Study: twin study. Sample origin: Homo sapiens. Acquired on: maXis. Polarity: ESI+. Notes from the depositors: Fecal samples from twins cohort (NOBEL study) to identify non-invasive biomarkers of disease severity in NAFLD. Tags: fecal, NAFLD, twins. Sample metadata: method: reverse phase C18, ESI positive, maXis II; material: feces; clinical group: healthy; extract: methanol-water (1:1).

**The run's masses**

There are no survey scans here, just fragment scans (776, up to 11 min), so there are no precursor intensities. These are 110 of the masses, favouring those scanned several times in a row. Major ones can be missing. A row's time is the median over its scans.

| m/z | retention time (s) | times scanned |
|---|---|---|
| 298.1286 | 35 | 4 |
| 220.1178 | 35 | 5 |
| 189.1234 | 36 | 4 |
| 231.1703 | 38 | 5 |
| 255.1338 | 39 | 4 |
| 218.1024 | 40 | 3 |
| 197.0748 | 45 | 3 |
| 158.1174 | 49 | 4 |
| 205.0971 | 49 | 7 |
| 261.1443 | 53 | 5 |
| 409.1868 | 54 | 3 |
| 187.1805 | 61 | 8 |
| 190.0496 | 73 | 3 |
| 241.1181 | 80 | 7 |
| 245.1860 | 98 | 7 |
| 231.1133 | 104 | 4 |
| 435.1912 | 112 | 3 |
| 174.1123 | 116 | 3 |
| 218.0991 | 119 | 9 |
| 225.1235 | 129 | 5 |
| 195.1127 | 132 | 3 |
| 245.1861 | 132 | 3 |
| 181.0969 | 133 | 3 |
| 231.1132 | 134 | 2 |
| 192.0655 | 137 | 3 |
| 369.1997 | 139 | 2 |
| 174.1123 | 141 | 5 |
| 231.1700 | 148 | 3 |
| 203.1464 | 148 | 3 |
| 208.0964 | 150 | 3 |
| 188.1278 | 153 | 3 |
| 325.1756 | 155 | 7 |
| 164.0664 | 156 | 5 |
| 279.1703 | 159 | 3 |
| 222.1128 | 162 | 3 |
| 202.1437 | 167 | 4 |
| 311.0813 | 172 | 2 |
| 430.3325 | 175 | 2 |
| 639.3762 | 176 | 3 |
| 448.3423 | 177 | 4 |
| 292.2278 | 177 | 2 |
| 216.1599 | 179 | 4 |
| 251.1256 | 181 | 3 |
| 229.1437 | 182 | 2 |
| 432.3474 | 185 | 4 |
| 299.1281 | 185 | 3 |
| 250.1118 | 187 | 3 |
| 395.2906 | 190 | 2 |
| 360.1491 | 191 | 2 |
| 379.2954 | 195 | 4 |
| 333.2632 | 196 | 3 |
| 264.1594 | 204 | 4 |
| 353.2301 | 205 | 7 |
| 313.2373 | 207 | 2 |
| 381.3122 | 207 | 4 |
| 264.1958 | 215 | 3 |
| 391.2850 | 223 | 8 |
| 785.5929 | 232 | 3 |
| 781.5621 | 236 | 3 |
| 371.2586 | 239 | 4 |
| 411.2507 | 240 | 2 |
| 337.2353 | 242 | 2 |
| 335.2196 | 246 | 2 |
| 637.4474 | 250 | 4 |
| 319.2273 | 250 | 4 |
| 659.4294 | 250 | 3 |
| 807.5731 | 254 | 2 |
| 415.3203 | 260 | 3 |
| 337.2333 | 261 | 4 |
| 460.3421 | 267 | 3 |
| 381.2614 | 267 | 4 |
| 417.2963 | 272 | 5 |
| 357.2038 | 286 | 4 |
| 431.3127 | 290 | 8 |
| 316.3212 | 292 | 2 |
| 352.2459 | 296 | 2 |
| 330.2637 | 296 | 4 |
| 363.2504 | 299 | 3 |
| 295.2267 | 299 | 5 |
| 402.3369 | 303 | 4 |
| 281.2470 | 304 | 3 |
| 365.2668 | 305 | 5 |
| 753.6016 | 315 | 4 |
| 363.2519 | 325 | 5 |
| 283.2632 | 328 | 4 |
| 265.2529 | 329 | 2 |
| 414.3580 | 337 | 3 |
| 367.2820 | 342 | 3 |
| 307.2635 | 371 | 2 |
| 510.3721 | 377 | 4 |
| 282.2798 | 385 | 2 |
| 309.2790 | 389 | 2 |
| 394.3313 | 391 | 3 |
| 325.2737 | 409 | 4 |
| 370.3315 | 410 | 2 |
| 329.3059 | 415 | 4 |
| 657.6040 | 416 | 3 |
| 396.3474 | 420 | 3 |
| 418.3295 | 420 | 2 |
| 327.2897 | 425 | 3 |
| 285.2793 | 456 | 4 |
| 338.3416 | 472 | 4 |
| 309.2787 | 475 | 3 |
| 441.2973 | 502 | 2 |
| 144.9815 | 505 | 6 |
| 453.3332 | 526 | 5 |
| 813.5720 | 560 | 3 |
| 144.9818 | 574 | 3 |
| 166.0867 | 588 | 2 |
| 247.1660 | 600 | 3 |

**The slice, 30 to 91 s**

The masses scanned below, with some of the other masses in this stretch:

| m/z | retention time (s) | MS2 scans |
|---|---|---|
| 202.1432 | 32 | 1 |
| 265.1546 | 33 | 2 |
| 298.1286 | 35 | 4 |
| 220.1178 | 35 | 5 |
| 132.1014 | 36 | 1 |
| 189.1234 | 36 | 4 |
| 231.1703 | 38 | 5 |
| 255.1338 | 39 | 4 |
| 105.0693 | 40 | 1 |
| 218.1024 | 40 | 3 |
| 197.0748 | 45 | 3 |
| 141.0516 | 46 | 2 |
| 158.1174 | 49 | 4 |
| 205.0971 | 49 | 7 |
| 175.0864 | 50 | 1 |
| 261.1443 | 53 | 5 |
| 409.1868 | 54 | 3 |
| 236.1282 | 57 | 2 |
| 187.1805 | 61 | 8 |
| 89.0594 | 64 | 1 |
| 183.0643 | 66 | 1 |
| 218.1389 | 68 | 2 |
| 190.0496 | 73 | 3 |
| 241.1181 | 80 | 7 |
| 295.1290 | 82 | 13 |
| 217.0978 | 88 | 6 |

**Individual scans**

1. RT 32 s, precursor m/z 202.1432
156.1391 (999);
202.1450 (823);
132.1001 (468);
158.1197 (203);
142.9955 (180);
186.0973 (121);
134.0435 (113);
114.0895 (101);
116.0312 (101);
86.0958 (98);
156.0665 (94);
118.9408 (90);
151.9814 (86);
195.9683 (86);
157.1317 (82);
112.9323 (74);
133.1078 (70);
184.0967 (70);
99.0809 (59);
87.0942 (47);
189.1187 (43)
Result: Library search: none. Formula: undetermined. By mass alone: 99.0809 C6H11O+, 86.0958 C5H12N+.

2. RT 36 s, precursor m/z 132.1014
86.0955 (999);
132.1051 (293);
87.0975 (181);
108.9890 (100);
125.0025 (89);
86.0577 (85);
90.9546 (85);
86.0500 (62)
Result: C6H14NO2+; most likely C6H13NO2 as [M+H]+. No structure assigned. Class: Carboxylic acids and derivatives. This scan alone may not settle the call.
Possible structures for C6H13NO2 [M+H]+ (probability):
Leucine, CC(C)CC(N)C(=O)O: 0.19
Isoleucine, CCC(C)C(N)C(=O)O: 0.06
N-Methylvaline, CNC(C(=O)O)C(C)C: 0.04
something else: 0.71
Assigned peaks:
86.0955: C5H12N+

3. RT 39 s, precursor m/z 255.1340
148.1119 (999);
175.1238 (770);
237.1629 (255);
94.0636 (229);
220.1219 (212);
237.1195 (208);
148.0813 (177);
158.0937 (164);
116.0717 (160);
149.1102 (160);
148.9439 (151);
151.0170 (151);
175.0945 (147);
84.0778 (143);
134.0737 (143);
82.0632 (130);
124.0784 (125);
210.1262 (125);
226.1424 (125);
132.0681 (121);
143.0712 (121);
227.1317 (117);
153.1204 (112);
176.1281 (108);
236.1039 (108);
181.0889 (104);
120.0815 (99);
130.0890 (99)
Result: Ion formula C12H19N2O4+; adduct and structure open. This scan alone may not settle the call.

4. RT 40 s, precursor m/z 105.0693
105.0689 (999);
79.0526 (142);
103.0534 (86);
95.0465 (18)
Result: Ion formula C8H9+; adduct and structure open. This scan alone may not settle the call.

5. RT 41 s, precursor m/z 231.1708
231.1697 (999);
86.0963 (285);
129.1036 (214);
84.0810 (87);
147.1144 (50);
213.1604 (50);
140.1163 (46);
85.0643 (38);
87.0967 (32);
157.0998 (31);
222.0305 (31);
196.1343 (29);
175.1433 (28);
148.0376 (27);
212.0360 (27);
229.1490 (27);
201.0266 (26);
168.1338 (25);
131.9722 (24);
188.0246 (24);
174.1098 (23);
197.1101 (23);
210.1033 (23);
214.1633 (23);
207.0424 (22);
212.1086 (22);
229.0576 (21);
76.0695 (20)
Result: C11H23N2O3+; most likely C11H22N2O3 as [M+H]+. No structure assigned. Class: Carboxylic acids and derivatives.
Assigned peaks:
84.0810: C5H10N+
85.0643: C5H9O+
86.0963: C5H12N+
175.1433: C8H19N2O2+
213.1604: C11H21N2O2+
231.1697: C11H23N2O3+ (precursor)

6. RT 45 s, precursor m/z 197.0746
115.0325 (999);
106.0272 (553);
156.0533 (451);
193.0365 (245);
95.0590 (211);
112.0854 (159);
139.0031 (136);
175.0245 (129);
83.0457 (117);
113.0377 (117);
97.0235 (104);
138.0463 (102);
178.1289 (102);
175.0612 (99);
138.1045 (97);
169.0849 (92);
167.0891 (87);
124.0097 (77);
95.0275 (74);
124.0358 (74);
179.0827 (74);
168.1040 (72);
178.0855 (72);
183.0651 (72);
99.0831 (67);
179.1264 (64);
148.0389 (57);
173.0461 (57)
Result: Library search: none. Formula: undetermined.

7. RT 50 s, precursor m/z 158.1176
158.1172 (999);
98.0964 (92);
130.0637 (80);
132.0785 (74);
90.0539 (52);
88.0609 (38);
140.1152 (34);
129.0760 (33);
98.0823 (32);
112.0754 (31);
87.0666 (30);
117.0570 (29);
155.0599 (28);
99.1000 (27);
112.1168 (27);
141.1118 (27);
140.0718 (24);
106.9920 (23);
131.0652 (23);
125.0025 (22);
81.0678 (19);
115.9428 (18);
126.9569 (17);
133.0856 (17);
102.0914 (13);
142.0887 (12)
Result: C8H16NO2+; most likely C8H15NO2 as [M+H]+. No structure assigned.

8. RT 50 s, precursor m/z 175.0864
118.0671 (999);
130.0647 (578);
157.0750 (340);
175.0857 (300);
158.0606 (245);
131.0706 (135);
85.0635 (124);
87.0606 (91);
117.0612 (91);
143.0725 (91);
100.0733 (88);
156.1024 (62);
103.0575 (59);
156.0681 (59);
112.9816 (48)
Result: Ion formula C10H11N2O+; adduct and structure open. This scan alone may not settle the call.

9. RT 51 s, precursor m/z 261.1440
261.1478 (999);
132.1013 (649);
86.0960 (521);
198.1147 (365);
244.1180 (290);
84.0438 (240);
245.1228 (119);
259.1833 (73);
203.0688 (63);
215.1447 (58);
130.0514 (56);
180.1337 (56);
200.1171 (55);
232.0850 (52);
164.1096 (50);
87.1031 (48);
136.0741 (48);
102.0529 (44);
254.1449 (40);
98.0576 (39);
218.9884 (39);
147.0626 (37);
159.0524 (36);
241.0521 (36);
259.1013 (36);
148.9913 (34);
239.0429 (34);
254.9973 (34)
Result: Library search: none. Formula: undetermined. Mass differences fit NH3 to 244.1180, C5H7NO3 to 132.1013. By mass alone: 86.0960 C5H12N+, 84.0438 C4H6NO+.

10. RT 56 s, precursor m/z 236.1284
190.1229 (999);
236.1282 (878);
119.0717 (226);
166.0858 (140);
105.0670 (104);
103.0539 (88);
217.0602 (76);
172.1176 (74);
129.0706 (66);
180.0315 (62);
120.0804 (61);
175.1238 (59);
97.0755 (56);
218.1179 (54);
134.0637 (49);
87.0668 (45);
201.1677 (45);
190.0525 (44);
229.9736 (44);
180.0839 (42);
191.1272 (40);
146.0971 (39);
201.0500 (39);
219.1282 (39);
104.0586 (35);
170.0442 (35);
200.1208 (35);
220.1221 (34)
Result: C13H18NO3+; most likely C13H17NO3 as [M+H]+. No structure assigned.
Possible structures for C13H17NO3 [M+H]+ (probability):
2-(4-oxobutylamino)-3-phenylpropanoic acid, O=CCCCNC(Cc1ccccc1)C(=O)O: 0.15
2-morpholin-4-yl-3-phenylpropanoic acid, O=C(O)C(Cc1ccccc1)N1CCOCC1: 0.11
something else: 0.74
Assigned peaks:
103.0539: C8H7+
119.0717: C8H9N+•
120.0804: C8H10N+
129.0706: C10H9+
166.0858: C9H12NO2+
190.1229: C12H16NO+
218.1179: C13H16NO2+
236.1282: C13H18NO3+ (precursor)

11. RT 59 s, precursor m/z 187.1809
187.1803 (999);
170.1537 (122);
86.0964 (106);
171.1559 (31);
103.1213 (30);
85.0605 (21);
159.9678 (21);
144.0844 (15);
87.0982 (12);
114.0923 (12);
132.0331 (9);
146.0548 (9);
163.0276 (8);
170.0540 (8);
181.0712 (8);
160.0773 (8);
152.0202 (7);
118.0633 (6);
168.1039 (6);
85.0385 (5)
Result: C10H23N2O+; most likely C10H22N2O as [M+H]+. No structure assigned. This scan alone may not settle the call.
Assigned peaks:
86.0964: C5H12N+
170.1537: C10H20NO+
187.1803: C10H23N2O+ (precursor)

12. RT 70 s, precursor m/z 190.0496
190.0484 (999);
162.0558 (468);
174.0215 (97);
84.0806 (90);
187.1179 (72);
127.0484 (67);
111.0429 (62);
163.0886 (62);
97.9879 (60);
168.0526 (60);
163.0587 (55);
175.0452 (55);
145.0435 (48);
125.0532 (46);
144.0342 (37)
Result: C10H8NO3+; most likely C10H7NO3 as [M+H]+. No structure assigned.

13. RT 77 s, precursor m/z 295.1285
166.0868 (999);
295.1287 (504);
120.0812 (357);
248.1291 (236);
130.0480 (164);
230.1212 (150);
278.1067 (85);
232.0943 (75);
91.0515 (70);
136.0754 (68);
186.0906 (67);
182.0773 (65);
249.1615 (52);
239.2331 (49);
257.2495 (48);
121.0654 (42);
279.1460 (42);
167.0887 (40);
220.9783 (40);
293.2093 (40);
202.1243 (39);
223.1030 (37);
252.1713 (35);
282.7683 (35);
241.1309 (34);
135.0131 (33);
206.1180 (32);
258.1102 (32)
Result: Tentatively Glutamylphenylalanine, NC(CCC(=O)NC(Cc1ccccc1)C(=O)O)C(=O)O (C14H18N2O5, [M+H]+). Class: Carboxylic acids and derivatives.
Possible structures for C14H18N2O5 [M+H]+ (probability):
Glutamylphenylalanine, NC(CCC(=O)NC(Cc1ccccc1)C(=O)O)C(=O)O: 0.58
something else: 0.42
Assigned peaks:
120.0812: C8H10N+
121.0654: C8H9O+
136.0754: C8H10NO+
166.0868: C9H12NO2+
186.0906: C12H12NO+
232.0943: C13H14NO3+
295.1287: C14H19N2O5+ (precursor)

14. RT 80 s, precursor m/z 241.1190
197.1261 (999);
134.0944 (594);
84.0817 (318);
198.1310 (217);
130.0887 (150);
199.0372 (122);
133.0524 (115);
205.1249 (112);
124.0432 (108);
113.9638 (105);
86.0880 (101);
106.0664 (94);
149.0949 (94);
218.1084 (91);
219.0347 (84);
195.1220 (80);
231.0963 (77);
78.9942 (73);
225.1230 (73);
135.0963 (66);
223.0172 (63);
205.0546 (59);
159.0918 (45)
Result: Tentative composition C11H17N2O4+. This scan alone may not settle the call.

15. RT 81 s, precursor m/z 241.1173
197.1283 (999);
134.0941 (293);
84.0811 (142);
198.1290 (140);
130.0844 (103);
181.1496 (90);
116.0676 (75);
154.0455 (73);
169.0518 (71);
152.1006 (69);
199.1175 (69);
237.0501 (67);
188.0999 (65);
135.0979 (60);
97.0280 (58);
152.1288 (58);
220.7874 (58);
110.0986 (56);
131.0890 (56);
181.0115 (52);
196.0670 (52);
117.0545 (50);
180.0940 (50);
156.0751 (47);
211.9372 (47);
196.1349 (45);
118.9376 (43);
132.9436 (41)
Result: Tentative composition C11H17N2O4+.
Assigned peaks:
84.0811: C5H10N+
97.0280: C5H5O2+
117.0545: C5H9O3+
197.1283: C10H17N2O2+

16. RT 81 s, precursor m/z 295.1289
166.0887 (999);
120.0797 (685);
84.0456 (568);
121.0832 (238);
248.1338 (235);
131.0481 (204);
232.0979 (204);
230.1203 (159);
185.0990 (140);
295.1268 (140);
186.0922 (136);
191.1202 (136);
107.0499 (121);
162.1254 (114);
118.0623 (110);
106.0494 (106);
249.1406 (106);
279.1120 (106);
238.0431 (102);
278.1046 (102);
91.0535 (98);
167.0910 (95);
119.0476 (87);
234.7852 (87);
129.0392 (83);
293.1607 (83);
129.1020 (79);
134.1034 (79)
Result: Ion formula C14H19N2O5+; adduct and structure open.

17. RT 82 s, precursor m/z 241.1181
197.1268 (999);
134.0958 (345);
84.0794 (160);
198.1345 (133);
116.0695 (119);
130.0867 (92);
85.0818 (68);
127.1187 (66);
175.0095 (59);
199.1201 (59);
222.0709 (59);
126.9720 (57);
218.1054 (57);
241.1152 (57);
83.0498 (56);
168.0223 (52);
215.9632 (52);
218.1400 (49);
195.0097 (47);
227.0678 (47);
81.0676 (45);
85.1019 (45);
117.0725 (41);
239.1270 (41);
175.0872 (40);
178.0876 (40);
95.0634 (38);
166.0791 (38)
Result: C11H17N2O4+; most likely C11H16N2O4 as [M+H]+. No structure assigned.
Assigned peaks:
83.0498: C5H7O+
84.0794: C5H10N+
85.1019: C6H13+
116.0695: C5H10NO2+
130.0867: C6H12NO2+
134.0958: C9H12N+
197.1268: C10H17N2O2+
241.1152: C11H17N2O4+ (precursor)

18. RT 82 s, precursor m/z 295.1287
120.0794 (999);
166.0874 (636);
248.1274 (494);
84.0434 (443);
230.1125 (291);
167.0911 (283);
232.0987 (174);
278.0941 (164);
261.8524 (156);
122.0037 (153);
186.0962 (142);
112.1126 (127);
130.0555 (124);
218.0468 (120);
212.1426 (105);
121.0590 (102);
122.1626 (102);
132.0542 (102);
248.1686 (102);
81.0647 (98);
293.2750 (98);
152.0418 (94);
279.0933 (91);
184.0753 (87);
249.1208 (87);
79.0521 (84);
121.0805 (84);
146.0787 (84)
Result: Tentatively Glutamylphenylalanine, NC(CCC(=O)NC(Cc1ccccc1)C(=O)O)C(=O)O (C14H18N2O5, [M+H]+).

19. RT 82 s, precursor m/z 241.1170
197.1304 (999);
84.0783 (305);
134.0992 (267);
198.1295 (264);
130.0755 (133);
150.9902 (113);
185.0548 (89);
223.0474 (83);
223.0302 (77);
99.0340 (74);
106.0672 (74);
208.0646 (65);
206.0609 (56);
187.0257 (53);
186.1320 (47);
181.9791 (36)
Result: Tentative composition C11H17N2O4+. This scan alone may not settle the call.

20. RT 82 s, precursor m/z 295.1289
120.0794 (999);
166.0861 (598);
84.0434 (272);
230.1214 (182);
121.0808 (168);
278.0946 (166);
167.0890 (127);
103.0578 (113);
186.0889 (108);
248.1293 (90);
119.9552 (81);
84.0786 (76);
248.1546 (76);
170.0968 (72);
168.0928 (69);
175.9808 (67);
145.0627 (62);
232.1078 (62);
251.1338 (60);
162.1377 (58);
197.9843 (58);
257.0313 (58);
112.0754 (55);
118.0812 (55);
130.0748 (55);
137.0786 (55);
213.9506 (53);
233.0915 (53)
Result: Tentatively Glutamylphenylalanine, NC(CCC(=O)NC(Cc1ccccc1)C(=O)O)C(=O)O (C14H18N2O5, [M+H]+). Class: Carboxylic acids and derivatives.
Possible structures for C14H18N2O5 [M+H]+ (probability):
Glutamylphenylalanine, NC(CCC(=O)NC(Cc1ccccc1)C(=O)O)C(=O)O: 0.58
something else: 0.42
Assigned peaks:
84.0434: C4H6NO+
112.0754: C6H10NO+
120.0794: C8H10N+
166.0861: C9H12NO2+
170.0968: C12H12N+
233.0915: C12H13N2O3+

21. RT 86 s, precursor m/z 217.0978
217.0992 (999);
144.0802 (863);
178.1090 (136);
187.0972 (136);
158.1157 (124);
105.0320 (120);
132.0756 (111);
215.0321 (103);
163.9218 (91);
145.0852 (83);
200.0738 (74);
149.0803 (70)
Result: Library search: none. Tentative formulas, best first: C12H13N2O2+ 0.98. If right, neutral C12H12N2O2, [M+H]+. If C12H13N2O2+: assigned ions: 144.0802 C10H10N+, 105.0320 C7H5O+.

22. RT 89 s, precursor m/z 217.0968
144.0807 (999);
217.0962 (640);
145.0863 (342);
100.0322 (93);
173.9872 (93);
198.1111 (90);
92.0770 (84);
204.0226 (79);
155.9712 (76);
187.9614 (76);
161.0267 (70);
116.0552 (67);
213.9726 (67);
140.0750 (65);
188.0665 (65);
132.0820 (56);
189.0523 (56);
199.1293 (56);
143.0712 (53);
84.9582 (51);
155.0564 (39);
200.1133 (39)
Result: C12H13N2O2+; most likely C12H12N2O2 as [M+H]+. No structure assigned.
Assigned peaks:
144.0807: C10H10N+
217.0962: C12H13N2O2+ (precursor)

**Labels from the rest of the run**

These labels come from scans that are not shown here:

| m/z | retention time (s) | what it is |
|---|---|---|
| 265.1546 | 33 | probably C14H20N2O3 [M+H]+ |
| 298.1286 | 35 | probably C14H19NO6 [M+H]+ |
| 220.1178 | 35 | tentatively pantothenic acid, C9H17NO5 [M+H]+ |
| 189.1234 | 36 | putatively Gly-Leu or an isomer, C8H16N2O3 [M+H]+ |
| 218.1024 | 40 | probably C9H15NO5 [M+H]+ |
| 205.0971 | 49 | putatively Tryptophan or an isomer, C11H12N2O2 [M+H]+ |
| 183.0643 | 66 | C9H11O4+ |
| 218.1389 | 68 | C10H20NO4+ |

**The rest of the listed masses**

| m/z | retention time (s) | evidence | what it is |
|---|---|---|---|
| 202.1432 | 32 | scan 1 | no label |
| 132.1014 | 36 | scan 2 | probably C6H13NO2 [M+H]+ |
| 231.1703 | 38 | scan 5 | probably C11H22N2O3 [M+H]+ |
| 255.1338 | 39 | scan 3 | probably C12H19N2O4+ |
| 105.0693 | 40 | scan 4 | probably C8H9+ |
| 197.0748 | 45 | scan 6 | no label |
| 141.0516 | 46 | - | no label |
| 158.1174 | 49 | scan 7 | probably C8H15NO2 [M+H]+ |
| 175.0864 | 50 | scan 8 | probably C10H11N2O+ |
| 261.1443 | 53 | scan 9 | no label |
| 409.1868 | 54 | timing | probably [2M+H]+ of the molecule that gives 205.0971 (putatively Tryptophan or an isomer) |
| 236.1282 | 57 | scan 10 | probably C13H17NO3 [M+H]+ |
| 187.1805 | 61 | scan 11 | probably C10H22N2O [M+H]+ |
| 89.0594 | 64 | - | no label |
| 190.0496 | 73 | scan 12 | probably C10H7NO3 [M+H]+ |
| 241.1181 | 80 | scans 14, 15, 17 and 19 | probably C11H16N2O4 [M+H]+ |
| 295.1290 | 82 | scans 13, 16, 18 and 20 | tentatively Glutamylphenylalanine, C14H18N2O5 [M+H]+ |
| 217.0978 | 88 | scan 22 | probably C12H12N2O2 [M+H]+ |

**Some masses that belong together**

- At 49 s, 2 masses probably come from one molecule, putatively Tryptophan or an isomer (C11H12N2O2): 205.0971 [M+H]+ and 409.1868 [2M+H]+.